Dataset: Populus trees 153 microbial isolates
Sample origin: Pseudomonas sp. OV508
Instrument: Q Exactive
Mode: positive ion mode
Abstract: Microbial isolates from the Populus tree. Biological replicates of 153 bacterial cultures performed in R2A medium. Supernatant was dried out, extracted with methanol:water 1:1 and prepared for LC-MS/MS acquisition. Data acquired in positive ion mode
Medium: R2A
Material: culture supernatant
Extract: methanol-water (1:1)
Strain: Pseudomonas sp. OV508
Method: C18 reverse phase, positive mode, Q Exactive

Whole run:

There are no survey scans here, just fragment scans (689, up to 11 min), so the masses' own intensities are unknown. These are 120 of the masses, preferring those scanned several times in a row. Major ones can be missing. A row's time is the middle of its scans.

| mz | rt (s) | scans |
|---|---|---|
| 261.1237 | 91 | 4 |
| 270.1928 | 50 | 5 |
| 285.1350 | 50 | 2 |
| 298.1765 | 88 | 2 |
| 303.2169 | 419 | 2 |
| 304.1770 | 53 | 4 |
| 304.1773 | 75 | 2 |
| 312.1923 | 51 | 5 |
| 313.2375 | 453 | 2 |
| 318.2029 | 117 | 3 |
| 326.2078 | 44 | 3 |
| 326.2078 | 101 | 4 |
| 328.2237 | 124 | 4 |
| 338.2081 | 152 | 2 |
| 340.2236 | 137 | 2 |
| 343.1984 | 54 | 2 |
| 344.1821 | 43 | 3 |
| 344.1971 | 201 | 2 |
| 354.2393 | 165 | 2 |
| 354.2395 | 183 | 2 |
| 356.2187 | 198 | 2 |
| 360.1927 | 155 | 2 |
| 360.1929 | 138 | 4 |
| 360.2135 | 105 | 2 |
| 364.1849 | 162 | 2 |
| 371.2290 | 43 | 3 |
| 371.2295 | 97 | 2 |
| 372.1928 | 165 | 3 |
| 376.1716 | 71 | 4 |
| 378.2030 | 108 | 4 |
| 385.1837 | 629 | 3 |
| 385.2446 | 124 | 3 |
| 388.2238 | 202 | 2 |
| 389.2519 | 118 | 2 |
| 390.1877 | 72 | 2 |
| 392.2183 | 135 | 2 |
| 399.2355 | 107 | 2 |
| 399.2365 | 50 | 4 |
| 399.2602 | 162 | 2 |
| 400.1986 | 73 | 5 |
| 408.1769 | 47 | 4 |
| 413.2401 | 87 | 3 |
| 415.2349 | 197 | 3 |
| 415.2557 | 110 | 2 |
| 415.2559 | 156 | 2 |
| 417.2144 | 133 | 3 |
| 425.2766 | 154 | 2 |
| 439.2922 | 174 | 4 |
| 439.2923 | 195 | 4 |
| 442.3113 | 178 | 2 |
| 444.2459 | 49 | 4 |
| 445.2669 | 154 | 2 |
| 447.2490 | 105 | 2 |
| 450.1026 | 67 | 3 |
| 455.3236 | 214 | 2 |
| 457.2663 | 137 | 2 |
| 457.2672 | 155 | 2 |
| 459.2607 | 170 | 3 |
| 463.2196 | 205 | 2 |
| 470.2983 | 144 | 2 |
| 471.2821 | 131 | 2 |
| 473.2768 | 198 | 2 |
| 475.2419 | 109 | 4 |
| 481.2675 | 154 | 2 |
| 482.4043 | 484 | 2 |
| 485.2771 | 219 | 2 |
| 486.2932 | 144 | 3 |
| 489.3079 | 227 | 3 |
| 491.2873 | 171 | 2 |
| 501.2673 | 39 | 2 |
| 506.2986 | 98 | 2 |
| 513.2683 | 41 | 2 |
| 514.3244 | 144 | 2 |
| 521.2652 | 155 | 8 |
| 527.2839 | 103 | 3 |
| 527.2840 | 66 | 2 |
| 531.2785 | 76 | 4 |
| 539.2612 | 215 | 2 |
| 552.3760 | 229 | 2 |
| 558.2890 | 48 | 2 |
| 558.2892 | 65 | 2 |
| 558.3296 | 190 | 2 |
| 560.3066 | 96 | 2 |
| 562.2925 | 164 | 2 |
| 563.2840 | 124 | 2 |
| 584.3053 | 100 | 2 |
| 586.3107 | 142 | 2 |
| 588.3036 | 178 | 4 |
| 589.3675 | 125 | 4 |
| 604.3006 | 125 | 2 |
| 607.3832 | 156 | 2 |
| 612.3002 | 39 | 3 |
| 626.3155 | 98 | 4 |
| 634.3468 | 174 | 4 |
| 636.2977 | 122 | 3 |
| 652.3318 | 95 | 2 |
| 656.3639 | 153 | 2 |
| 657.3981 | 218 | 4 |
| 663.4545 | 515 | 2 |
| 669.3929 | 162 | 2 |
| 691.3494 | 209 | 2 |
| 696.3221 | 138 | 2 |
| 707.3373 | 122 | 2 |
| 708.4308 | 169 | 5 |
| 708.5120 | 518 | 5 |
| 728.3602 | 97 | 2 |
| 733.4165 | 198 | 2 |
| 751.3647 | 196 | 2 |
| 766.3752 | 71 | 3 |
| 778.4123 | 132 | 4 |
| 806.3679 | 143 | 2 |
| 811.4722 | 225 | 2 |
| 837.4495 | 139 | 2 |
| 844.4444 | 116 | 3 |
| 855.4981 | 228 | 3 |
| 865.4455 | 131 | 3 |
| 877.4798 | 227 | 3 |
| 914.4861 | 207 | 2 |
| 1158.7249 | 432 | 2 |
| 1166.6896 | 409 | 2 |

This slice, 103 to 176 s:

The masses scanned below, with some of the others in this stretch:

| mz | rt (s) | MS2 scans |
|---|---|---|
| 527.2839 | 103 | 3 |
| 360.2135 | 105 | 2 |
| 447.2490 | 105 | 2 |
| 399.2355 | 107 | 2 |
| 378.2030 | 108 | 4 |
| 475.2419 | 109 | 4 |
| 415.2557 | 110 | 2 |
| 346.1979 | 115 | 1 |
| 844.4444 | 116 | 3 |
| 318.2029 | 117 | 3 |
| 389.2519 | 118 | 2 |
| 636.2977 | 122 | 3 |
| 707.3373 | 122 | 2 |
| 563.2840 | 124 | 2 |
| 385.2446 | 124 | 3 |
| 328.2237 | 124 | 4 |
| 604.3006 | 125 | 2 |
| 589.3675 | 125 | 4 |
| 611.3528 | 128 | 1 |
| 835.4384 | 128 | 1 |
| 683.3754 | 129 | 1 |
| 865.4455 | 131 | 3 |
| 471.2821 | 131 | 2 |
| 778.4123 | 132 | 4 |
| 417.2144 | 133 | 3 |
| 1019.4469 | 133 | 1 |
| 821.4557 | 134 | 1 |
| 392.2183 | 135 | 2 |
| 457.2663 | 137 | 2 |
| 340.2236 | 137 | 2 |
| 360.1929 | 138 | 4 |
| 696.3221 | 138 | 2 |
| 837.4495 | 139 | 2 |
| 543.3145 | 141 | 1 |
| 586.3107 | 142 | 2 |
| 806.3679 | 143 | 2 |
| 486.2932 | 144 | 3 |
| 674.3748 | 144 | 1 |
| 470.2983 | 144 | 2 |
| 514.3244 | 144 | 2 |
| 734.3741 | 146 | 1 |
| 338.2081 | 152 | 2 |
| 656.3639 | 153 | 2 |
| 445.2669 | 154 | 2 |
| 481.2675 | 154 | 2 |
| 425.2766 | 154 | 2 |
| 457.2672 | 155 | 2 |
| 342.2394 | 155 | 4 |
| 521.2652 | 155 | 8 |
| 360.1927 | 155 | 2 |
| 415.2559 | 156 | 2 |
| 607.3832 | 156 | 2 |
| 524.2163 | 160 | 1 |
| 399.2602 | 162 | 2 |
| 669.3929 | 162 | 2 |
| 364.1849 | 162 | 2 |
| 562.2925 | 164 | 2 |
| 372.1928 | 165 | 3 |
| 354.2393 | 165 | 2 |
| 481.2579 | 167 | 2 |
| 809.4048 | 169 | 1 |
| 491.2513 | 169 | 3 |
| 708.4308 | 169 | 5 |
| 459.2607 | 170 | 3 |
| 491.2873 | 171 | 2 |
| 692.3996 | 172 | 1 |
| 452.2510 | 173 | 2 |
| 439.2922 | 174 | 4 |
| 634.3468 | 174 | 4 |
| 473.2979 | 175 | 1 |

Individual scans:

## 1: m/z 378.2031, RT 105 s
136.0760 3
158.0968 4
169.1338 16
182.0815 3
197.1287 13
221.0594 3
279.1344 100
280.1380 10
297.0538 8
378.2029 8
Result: [M+H]+ of C19H27N3O5; a weak lead is Val-Pro-Tyr, CC(C)C(N)C(=O)N1CCCC1C(=O)NC(Cc1ccc(O)cc1)C(=O)O or something close to it. Confidence 0.65. Class: Carboxylic acids and derivatives.
Assigned peaks: m/z 378.2029 precursor; m/z 279.1344 C14H19N2O4+ loss of C5H9NO; m/z 197.1287 C10H17N2O2+; m/z 169.1338 C9H17N2O+; m/z 158.0968 C11H12N+

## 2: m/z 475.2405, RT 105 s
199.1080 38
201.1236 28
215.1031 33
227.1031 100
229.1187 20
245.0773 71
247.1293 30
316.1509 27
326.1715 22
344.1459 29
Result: C20H35N4O9+; most likely C20H34N4O9 as [M+H]+. No structure assigned. This scan alone may not settle the call. Confidence 0.74.
Assigned peaks: m/z 344.1459 C14H22N3O7+; m/z 326.1715 C15H24N3O5+; m/z 316.1509 C13H22N3O6+; m/z 247.1293 C10H19N2O5+; m/z 245.0773 C9H13N2O6+; m/z 229.1187 C10H17N2O4+; m/z 227.1031 C10H15N2O4+; m/z 215.1031 C9H15N2O4+; m/z 201.1236 C9H17N2O3+; m/z 199.1080 C9H15N2O3+

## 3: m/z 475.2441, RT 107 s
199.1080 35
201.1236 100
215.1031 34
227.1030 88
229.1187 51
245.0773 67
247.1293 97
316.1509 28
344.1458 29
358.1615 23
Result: Unknown.

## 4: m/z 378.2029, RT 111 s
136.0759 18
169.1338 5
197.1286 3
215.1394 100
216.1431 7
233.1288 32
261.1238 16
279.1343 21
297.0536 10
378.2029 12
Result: Likely Tyr-Pro-Val, CC(C)C(NC(=O)C1CCCN1C(=O)C(N)Cc1ccc(O)cc1)C(=O)O or a close isomer (C19H27N3O5, [M+H]+). Confidence 0.73.
Assigned peaks: m/z 378.2029 precursor; m/z 279.1343 C14H19N2O4+ loss of C5H9NO; m/z 261.1238 C14H17N2O3+; m/z 233.1288 C13H17N2O2+; m/z 215.1394 C10H19N2O3+; m/z 169.1338 C9H17N2O+; m/z 136.0759 C8H10NO+

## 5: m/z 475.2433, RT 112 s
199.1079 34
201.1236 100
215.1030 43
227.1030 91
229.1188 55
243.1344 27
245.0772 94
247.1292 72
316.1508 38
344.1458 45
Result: Unassigned.

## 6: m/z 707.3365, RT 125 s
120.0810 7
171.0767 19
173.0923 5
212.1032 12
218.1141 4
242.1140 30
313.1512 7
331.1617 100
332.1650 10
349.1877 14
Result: By mass alone: 173.0923 C7H13N2O3+, 171.0767 C7H11N2O3+, 120.0810 C8H10N+.

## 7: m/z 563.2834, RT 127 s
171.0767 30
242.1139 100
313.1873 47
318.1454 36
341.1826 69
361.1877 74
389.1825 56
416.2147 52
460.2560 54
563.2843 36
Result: C26H39N6O8+; most likely C26H38N6O8 as [M+H]+. No structure assigned. Confidence 0.88. Class: Carboxylic acids and derivatives.
Assigned peaks: m/z 563.2843 precursor; m/z 460.2560 C23H34N5O5+; m/z 416.2147 C17H30N5O7+; m/z 389.1825 C19H25N4O5+; m/z 361.1877 C18H25N4O4+; m/z 341.1826 C15H25N4O5+; m/z 318.1454 C16H20N3O4+; m/z 313.1873 C14H25N4O4+; m/z 242.1139 C10H16N3O4+; m/z 171.0767 C7H11N2O3+
Ranked candidates for C26H38N6O8 [M+H]+: CC(NC(=O)CNC(=O)C1CC(O)CN1C(=O)C(N)Cc1ccccc1)C(=O)NC(C(=O)NCC(=O)O)C(C)C (in silico), p=0.18; other, p=0.82

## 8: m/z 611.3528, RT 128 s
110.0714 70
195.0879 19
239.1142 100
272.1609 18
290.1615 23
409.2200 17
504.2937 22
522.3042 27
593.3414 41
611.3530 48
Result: Ranked ion formulas (unconfirmed): C30H48N6NaO6+, score 0.15. Neutral losses: H2O to 593.3414. By mass alone: 110.0714 C5H8N3+.

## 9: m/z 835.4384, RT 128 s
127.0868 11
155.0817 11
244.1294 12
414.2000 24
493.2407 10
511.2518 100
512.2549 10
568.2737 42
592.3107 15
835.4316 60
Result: By mass alone: 155.0817 C7H11N2O2+, 127.0868 C6H11N2O+.

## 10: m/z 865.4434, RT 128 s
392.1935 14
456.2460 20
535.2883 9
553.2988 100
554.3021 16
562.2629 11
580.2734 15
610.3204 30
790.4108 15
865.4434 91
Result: Tentative composition C38H61N10O13+. Confidence 0.64.
Assigned peaks: m/z 865.4434 precursor; m/z 790.4108 C36H56N9O11+ loss of C2H5NO2

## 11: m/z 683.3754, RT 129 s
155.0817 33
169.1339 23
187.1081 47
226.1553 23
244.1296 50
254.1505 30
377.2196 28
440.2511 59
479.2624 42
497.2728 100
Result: By mass alone: 169.1339 C9H17N2O+, 155.0817 C7H11N2O2+.

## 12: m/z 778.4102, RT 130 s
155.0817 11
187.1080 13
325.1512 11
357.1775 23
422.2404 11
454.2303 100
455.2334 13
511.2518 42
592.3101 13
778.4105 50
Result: C35H56N9O11+; most likely C35H55N9O11 as [M+H]+. No structure assigned. Confidence 0.70.
Assigned peaks: m/z 778.4105 precursor; m/z 511.2518 C22H35N6O8+; m/z 187.1080 C8H15N2O3+; m/z 155.0817 C7H11N2O2+
Ranked candidates for C35H55N9O11 [M+H]+: CC(C)CC(NC(=O)C1CCCN1C(=O)CN)C(=O)NCC(=O)N1CCCC1C(=O)N1CC(O)CC1C(=O)NCC(=O)N1CCCC1C(=O)NC(C)C(=O)O (in silico), p=0.11; other, p=0.89

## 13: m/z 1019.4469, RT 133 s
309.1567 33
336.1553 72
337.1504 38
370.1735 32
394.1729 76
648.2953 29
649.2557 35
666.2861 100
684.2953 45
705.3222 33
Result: No annotation.

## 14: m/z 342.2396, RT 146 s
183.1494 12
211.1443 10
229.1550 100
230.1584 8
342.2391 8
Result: diprotin A, CCC(C)C(N)C(=O)N1CCCC1C(=O)NC(C(=O)O)C(C)CC or a close isomer (C17H31N3O4, [M+H]+). Confidence 0.95.
Assigned peaks: m/z 342.2391 precursor; m/z 229.1550 C11H21N2O3+; m/z 211.1443 C11H19N2O2+; m/z 183.1494 C10H19N2O+
Ranked candidates for C17H31N3O4 [M+H]+: diprotin A, CCC(C)C(N)C(=O)N1CCCC1C(=O)NC(C(=O)O)C(C)CC, p=0.40; Ile-Pro-Leu, CCC(C)C(N)C(=O)N1CCCC1C(=O)NC(CC(C)C)C(=O)O, p=0.06; Leu-Pro-Ile, CCC(C)C(NC(=O)C1CCCN1C(=O)C(N)CC(C)C)C(=O)O, p=0.05; other, p=0.49

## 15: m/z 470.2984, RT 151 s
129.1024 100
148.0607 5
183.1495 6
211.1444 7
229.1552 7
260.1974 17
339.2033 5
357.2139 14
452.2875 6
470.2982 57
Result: Composition C22H40N5O6+; not identified further. Confidence 0.91.
Assigned peaks: m/z 470.2982 precursor; m/z 452.2875 C22H38N5O5+ loss of H2O; m/z 357.2139 C16H29N4O5+; m/z 339.2033 C16H27N4O4+; m/z 260.1974 C12H26N3O3+; m/z 229.1552 C11H21N2O3+; m/z 211.1444 C11H19N2O2+; m/z 183.1495 C10H19N2O+; m/z 148.0607 C5H10NO4+

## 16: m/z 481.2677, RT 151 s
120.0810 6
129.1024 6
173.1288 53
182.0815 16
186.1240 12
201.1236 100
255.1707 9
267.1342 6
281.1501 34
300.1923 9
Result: C23H37N4O7+; most likely C23H36N4O7 as [M+H]+. No structure assigned. Confidence 0.99.
Assigned peaks: m/z 300.1923 C14H26N3O4+; m/z 281.1501 C14H21N2O4+; m/z 267.1342 C13H19N2O4+; m/z 255.1707 C13H23N2O3+; m/z 201.1236 C9H17N2O3+; m/z 186.1240 C8H16N3O2+; m/z 182.0815 C9H12NO3+; m/z 173.1288 C8H17N2O2+; m/z 120.0810 C8H10N+
Ranked candidates for C23H36N4O7 [M+H]+: CCC(C)C(NC(=O)C(N)CO)C(=O)NC(C(=O)NC(Cc1ccc(O)cc1)C(=O)O)C(C)C (in silico), p=0.06; CC(C)CC(NC(=O)C(N)CO)C(=O)NC(C(=O)NC(Cc1ccc(O)cc1)C(=O)O)C(C)C (in silico), p=0.04; other, p=0.90

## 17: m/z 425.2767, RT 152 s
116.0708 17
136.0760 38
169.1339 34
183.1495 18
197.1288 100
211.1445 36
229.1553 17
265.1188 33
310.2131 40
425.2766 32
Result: C21H37N4O5+; most likely C21H36N4O5 as [M+H]+. No structure assigned. Confidence 0.99.
Assigned peaks: m/z 425.2766 precursor; m/z 310.2131 C16H28N3O3+; m/z 265.1188 C13H17N2O4+; m/z 229.1553 C11H21N2O3+; m/z 211.1445 C11H19N2O2+; m/z 197.1288 C10H17N2O2+; m/z 183.1495 C10H19N2O+; m/z 169.1339 C9H17N2O+; m/z 136.0760 C8H10NO+; m/z 116.0708 C5H10NO2+

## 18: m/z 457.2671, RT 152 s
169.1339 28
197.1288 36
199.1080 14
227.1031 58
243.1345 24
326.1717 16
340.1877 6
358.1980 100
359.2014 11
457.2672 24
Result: C21H37N4O7+; most likely C21H36N4O7 as [M+H]+. No structure assigned. Confidence 0.99.
Assigned peaks: m/z 457.2672 precursor; m/z 358.1980 C16H28N3O6+ loss of C5H9NO; m/z 340.1877 C16H26N3O5+; m/z 326.1717 C15H24N3O5+; m/z 243.1345 C11H19N2O4+; m/z 227.1031 C10H15N2O4+; m/z 199.1080 C9H15N2O3+; m/z 197.1288 C10H17N2O2+; m/z 169.1339 C9H17N2O+

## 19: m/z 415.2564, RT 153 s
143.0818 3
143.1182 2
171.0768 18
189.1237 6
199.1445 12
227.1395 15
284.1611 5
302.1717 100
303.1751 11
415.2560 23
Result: C19H35N4O6+; most likely C19H34N4O6 as [M+H]+. No structure assigned. Confidence 0.97.
Assigned peaks: m/z 415.2560 precursor; m/z 302.1717 C13H24N3O5+; m/z 284.1611 C13H22N3O4+; m/z 227.1395 C11H19N2O3+; m/z 199.1445 C10H19N2O2+; m/z 189.1237 C8H17N2O3+; m/z 171.0768 C7H11N2O3+

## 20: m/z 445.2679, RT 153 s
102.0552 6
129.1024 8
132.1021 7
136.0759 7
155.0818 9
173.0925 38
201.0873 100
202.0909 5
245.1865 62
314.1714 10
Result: C20H37N4O7+; most likely C20H36N4O7 as [M+H]+. No structure assigned. Confidence 0.99.
Assigned peaks: m/z 314.1714 C14H24N3O5+; m/z 245.1865 C12H25N2O3+; m/z 201.0873 C8H13N2O4+; m/z 173.0925 C7H13N2O3+; m/z 155.0818 C7H11N2O2+; m/z 136.0759 C8H10NO+; m/z 132.1021 C6H14NO2+; m/z 102.0552 C4H8NO2+

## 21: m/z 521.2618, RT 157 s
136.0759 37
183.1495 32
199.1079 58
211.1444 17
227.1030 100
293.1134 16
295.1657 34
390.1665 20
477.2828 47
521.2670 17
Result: C25H37N4O8+; most likely C25H36N4O8 as [M+H]+. No structure assigned. Confidence 0.91.
Assigned peaks: m/z 521.2670 precursor; m/z 390.1665 C19H24N3O6+; m/z 295.1657 C15H23N2O4+; m/z 293.1134 C14H17N2O5+; m/z 227.1030 C10H15N2O4+; m/z 211.1444 C11H19N2O2+; m/z 199.1079 C9H15N2O3+; m/z 183.1495 C10H19N2O+; m/z 136.0759 C8H10NO+

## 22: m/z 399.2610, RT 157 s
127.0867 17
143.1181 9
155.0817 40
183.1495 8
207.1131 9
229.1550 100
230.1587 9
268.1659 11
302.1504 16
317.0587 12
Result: C19H35N4O5+; most likely C19H34N4O5 as [M+H]+. No structure assigned. Confidence 0.99.
Assigned peaks: m/z 268.1659 C13H22N3O3+; m/z 229.1550 C11H21N2O3+; m/z 207.1131 C11H15N2O2+; m/z 183.1495 C10H19N2O+; m/z 155.0817 C7H11N2O2+; m/z 143.1181 C7H15N2O+; m/z 127.0867 C6H11N2O+

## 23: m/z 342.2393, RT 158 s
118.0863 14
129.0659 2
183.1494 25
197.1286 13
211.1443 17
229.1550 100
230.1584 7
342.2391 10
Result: C17H31N3O4, [M+H]+: diprotin A or an isomer (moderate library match). CCC(C)C(N)C(=O)N1CCCC1C(=O)NC(C(=O)O)C(C)CC.
Assigned peaks: m/z 342.2391 precursor; m/z 229.1550 C11H21N2O3+; m/z 211.1443 C11H19N2O2+; m/z 183.1494 C10H19N2O+

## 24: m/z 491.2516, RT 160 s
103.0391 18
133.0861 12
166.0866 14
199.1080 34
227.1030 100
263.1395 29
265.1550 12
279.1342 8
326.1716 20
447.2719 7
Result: C24H35N4O7+; most likely C24H34N4O7 as [M+H]+. No structure assigned. Confidence 0.96.
Assigned peaks: m/z 326.1716 C15H24N3O5+; m/z 279.1342 C14H19N2O4+; m/z 265.1550 C14H21N2O3+; m/z 263.1395 C14H19N2O3+; m/z 227.1030 C10H15N2O4+; m/z 199.1080 C9H15N2O3+; m/z 166.0866 C9H12NO2+; m/z 103.0391 C4H7O3+
Ranked candidates for C24H34N4O7 [M+H]+: CC(C)C(NC(=O)C(CCC(=O)O)NC(=O)C1CCCN1)C(=O)NC(Cc1ccccc1)C(=O)O (in silico), p=0.13; other, p=0.87

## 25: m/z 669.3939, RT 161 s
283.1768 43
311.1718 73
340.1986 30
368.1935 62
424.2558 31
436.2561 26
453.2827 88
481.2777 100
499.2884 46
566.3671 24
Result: C30H53N8O9+; most likely C30H52N8O9 as [M+H]+. No structure assigned. Confidence 0.90.
Assigned peaks: m/z 566.3671 C27H48N7O6+; m/z 499.2884 C22H39N6O7+; m/z 481.2777 C22H37N6O6+; m/z 368.1935 C16H26N5O5+; m/z 340.1986 C15H26N5O4+; m/z 283.1768 C13H23N4O3+

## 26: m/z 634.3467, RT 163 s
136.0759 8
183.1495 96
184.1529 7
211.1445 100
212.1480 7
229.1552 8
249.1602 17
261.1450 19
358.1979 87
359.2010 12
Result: C31H48N5O9+; most likely C31H47N5O9 as [M+H]+. No structure assigned. Confidence 0.96.
Assigned peaks: m/z 358.1979 C16H28N3O6+; m/z 261.1450 C11H21N2O5+; m/z 249.1602 C14H21N2O2+; m/z 229.1552 C11H21N2O3+; m/z 211.1445 C11H19N2O2+; m/z 183.1495 C10H19N2O+; m/z 136.0759 C8H10NO+

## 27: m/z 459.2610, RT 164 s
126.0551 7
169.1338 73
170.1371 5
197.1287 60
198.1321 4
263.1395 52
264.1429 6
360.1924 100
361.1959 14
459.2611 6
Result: C24H35N4O5+; most likely C24H34N4O5 as [M+H]+. No structure assigned. Confidence 0.99.
Assigned peaks: m/z 459.2611 precursor; m/z 360.1924 C19H26N3O4+ loss of C5H9NO; m/z 263.1395 C14H19N2O3+; m/z 197.1287 C10H17N2O2+; m/z 169.1338 C9H17N2O+; m/z 126.0551 C6H8NO2+
Ranked candidates for C24H34N4O5 [M+H]+: CC(C)C(N)C(=O)N1CCCC1C(=O)N1CCCC1C(=O)NC(Cc1ccccc1)C(=O)O (in silico), p=0.23; other, p=0.77

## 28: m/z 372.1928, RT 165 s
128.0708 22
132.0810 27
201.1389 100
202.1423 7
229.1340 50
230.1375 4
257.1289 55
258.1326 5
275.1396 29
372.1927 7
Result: C20H26N3O4+; most likely C20H25N3O4 as [M+H]+. No structure assigned. Confidence 0.98. Class: Carboxylic acids and derivatives.
Assigned peaks: m/z 372.1927 precursor; m/z 275.1396 C15H19N2O3+ loss of C5H7NO; m/z 257.1289 C15H17N2O2+; m/z 229.1340 C14H17N2O+; m/z 201.1389 C13H17N2+; m/z 132.0810 C9H10N+; m/z 128.0708 C6H10NO2+

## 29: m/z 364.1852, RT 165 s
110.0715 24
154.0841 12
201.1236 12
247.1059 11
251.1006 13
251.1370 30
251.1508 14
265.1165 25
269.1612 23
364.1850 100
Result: C16H27N3NaO5+; most likely C16H27N3O5 as [M+Na]+. No structure assigned. Confidence 0.91.
Assigned peaks: m/z 364.1850 precursor; m/z 265.1165 C11H18N2NaO4+ loss of C5H9NO; m/z 251.1508 C14H21NO3+•; m/z 251.1370 C11H20N2NaO3+; m/z 251.1006 C10H16N2NaO4+; m/z 247.1059 C11H16N2NaO3+; m/z 201.1236 C9H17N2O3+; m/z 154.0841 C6H13NNaO2+; m/z 110.0715 C5H8N3+

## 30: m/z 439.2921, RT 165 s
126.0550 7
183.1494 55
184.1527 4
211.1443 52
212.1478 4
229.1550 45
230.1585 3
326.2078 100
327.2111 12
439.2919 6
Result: C22H39N4O5+; most likely C22H38N4O5 as [M+H]+. No structure assigned. Confidence 1.00.
Assigned peaks: m/z 439.2919 precursor; m/z 326.2078 C16H28N3O4+; m/z 229.1550 C11H21N2O3+; m/z 211.1443 C11H19N2O2+; m/z 183.1494 C10H19N2O+; m/z 126.0550 C6H8NO2+
Ranked candidates for C22H38N4O5 [M+H]+: CC(C)CC(N)C(=O)N1CCCC1C(=O)N1CCCC1C(=O)NC(CC(C)C)C(=O)O, p=0.09; CCC(C)C(N)C(=O)N1CCCC1C(=O)N1CCCC1C(=O)NC(CC(C)C)C(=O)O (in silico), p=0.07; CCC(C)C(NC(=O)C1CCCN1C(=O)C1CCCN1C(=O)C(N)CC(C)C)C(=O)O (in silico), p=0.04; CCC(C)C(N)C(=O)N1CCCC1C(=O)N1CCCC1C(=O)NC(C(=O)O)C(C)CC (in silico), p=0.04; other, p=0.76

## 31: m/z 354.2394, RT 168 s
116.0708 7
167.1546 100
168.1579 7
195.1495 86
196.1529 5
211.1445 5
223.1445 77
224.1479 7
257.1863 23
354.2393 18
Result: C18H32N3O4+; most likely C18H31N3O4 as [M+H]+. No structure assigned. Confidence 0.92.
Assigned peaks: m/z 354.2393 precursor; m/z 257.1863 C13H25N2O3+ loss of C5H7NO; m/z 223.1445 C12H19N2O2+; m/z 211.1445 C11H19N2O2+; m/z 195.1495 C11H19N2O+; m/z 167.1546 C10H19N2+; m/z 116.0708 C5H10NO2+

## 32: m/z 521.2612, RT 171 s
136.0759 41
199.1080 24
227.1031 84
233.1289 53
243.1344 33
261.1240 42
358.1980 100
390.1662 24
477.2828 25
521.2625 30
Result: C25H37N4O8+; most likely C25H36N4O8 as [M+H]+. No structure assigned. Confidence 0.99.
Assigned peaks: m/z 521.2625 precursor; m/z 390.1662 C19H24N3O6+; m/z 358.1980 C16H28N3O6+; m/z 261.1240 C14H17N2O3+; m/z 243.1344 C11H19N2O4+; m/z 233.1289 C13H17N2O2+; m/z 227.1031 C10H15N2O4+; m/z 199.1080 C9H15N2O3+; m/z 136.0759 C8H10NO+

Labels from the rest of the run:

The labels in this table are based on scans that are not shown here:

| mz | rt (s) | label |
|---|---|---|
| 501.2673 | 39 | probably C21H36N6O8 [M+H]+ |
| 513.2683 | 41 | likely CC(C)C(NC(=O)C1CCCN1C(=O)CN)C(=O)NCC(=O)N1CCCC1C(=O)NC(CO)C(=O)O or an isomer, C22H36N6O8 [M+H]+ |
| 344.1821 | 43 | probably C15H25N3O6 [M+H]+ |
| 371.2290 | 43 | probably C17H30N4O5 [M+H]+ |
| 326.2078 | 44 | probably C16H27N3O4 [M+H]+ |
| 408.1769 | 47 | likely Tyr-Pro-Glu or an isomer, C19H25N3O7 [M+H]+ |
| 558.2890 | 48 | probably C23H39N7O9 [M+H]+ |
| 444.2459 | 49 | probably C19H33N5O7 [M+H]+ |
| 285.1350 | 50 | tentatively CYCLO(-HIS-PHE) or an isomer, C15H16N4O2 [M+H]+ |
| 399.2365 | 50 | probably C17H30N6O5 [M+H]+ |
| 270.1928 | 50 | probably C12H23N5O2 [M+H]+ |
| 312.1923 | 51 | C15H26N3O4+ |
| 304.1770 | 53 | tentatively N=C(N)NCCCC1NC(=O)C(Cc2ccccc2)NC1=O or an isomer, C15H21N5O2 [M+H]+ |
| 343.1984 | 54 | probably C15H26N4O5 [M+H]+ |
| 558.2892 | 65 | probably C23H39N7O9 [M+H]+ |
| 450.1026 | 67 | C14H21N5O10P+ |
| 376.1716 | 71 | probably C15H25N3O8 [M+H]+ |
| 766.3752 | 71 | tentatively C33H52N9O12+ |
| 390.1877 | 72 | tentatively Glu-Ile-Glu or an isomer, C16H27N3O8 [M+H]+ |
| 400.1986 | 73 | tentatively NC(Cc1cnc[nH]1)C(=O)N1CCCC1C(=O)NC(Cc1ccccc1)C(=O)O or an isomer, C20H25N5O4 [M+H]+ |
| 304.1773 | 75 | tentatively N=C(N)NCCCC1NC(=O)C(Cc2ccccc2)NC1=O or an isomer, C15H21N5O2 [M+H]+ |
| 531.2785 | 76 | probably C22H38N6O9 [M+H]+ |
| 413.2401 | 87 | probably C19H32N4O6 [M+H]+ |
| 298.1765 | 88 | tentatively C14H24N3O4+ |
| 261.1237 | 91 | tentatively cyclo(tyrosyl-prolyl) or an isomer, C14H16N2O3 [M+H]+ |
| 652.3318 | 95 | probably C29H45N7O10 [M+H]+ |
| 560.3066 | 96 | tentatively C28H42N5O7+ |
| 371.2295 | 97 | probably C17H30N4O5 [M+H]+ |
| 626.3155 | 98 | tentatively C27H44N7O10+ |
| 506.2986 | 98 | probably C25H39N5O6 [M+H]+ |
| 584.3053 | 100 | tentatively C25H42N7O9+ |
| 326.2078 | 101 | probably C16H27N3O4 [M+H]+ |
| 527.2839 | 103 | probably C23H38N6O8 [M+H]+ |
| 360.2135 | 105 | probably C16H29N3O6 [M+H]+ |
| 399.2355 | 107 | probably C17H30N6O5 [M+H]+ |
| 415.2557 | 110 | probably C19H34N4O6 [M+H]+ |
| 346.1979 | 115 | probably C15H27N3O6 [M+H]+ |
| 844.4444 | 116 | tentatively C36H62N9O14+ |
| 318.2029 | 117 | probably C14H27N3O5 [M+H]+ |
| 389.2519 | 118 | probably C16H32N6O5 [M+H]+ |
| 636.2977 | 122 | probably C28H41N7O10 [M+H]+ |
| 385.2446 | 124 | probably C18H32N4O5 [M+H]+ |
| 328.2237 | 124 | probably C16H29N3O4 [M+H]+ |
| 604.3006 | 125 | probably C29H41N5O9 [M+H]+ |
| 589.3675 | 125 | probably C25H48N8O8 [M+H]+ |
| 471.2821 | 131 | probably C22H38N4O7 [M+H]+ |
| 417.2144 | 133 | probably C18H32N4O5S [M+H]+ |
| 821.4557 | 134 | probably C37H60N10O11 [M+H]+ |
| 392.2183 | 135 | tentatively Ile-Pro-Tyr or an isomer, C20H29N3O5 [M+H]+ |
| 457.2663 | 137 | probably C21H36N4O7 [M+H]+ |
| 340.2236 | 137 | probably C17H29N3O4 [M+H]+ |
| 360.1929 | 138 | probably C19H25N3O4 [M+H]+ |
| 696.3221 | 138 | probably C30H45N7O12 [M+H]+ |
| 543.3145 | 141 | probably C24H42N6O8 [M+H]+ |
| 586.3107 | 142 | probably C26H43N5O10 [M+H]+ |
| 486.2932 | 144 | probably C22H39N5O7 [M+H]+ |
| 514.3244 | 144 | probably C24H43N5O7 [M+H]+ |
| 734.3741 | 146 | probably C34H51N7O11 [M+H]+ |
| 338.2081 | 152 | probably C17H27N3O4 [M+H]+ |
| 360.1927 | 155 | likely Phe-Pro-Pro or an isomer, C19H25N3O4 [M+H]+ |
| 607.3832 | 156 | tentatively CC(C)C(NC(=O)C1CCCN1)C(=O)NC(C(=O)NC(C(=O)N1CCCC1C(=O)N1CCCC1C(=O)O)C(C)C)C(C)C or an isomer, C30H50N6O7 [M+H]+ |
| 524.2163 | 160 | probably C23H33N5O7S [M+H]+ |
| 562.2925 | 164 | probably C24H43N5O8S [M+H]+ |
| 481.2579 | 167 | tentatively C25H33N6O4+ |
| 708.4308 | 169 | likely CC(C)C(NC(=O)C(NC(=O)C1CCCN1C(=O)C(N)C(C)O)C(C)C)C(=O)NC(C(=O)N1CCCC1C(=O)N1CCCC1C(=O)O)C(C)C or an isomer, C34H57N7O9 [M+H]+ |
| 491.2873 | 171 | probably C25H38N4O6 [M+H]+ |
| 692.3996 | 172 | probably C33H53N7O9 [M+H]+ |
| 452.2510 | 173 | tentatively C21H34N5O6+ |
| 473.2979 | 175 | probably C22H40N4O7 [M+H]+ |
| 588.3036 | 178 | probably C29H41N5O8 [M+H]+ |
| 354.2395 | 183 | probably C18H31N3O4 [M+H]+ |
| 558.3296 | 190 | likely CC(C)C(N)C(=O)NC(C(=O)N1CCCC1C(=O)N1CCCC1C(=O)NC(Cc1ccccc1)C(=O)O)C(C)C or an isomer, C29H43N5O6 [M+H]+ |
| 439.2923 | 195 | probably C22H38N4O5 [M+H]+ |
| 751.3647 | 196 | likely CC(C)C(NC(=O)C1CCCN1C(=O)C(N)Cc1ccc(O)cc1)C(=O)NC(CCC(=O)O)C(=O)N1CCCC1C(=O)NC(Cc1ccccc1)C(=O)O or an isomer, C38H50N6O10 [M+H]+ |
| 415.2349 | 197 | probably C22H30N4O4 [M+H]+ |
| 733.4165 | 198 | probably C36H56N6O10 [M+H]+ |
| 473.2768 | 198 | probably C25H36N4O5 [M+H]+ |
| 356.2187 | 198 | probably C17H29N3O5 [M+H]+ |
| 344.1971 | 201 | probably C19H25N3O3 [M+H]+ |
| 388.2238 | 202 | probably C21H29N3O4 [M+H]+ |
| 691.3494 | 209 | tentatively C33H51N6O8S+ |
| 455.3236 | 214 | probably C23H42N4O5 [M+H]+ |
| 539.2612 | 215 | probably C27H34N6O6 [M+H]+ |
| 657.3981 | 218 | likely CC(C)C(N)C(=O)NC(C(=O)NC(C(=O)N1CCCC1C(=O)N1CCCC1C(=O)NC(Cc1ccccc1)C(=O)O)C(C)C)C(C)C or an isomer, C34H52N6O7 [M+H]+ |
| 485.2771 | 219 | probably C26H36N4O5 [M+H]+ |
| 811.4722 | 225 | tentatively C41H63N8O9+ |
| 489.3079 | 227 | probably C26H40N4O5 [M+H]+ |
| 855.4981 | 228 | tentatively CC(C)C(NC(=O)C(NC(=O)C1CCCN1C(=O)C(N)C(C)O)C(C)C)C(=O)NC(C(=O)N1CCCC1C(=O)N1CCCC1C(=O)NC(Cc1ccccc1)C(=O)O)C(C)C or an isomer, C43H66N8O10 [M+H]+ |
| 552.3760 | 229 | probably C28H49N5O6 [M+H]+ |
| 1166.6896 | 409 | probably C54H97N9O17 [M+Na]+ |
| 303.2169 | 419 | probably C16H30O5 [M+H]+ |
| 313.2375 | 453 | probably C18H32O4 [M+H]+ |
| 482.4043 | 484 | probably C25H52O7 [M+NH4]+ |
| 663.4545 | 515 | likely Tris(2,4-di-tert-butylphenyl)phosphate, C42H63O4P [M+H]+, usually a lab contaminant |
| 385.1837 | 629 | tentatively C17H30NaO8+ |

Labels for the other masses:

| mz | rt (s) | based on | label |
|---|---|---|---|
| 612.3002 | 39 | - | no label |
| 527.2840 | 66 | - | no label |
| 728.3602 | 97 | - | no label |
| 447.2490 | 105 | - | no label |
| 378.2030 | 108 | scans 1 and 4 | likely Tyr-Pro-Val or an isomer, C19H27N3O5 [M+H]+ |
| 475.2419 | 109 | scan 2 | probably C20H34N4O9 [M+H]+ |
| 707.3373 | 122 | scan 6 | no label |
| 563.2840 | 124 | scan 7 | probably C26H38N6O8 [M+H]+ |
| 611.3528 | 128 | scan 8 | no label |
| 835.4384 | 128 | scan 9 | no label |
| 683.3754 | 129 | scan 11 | no label |
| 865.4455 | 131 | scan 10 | tentatively C38H61N10O13+ |
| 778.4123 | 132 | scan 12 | probably C35H55N9O11 [M+H]+ |
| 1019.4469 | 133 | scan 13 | no label |
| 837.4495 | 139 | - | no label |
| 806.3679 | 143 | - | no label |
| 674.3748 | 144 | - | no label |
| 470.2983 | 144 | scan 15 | C22H40N5O6+ |
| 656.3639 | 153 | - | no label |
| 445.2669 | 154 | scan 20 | probably C20H36N4O7 [M+H]+ |
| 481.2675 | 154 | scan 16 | probably C23H36N4O7 [M+H]+ |
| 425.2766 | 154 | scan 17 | probably C21H36N4O5 [M+H]+ |
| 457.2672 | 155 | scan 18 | probably C21H36N4O7 [M+H]+ |
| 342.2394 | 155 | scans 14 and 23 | diprotin A or an isomer, C17H31N3O4 [M+H]+ |
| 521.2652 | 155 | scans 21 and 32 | probably C25H36N4O8 [M+H]+ |
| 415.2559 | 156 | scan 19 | probably C19H34N4O6 [M+H]+ |
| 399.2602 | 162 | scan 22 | probably C19H34N4O5 [M+H]+ |
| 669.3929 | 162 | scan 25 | probably C30H52N8O9 [M+H]+ |
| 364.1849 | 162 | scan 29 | probably C16H27N3O5 [M+Na]+ |
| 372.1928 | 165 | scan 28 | probably C20H25N3O4 [M+H]+ |
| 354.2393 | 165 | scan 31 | probably C18H31N3O4 [M+H]+ |
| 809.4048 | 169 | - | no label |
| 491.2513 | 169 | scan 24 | probably C24H34N4O7 [M+H]+ |
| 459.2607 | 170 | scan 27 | probably C24H34N4O5 [M+H]+ |
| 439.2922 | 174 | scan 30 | probably C22H38N4O5 [M+H]+ |
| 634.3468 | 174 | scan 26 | probably C31H47N5O9 [M+H]+ |
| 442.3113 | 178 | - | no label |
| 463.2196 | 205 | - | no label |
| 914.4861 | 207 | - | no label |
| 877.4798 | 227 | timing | probably [M+Na]+ of the molecule that gives 855.4981 (C43H66N8O10) |
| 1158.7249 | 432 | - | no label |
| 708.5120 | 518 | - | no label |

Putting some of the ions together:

- At 228 s, 2 masses probably come from one molecule, tentatively CC(C)C(NC(=O)C(NC(=O)C1CCCN1C(=O)C(N)C(C)O)C(C)C)C(=O)NC(C(=O)N1CCCC1C(=O)N1CCCC1C(=O)NC(Cc1ccccc1)C(=O)O)C(C)C or an isomer (C43H66N8O10): 855.4981 [M+H]+ and 877.4798 [M+Na]+.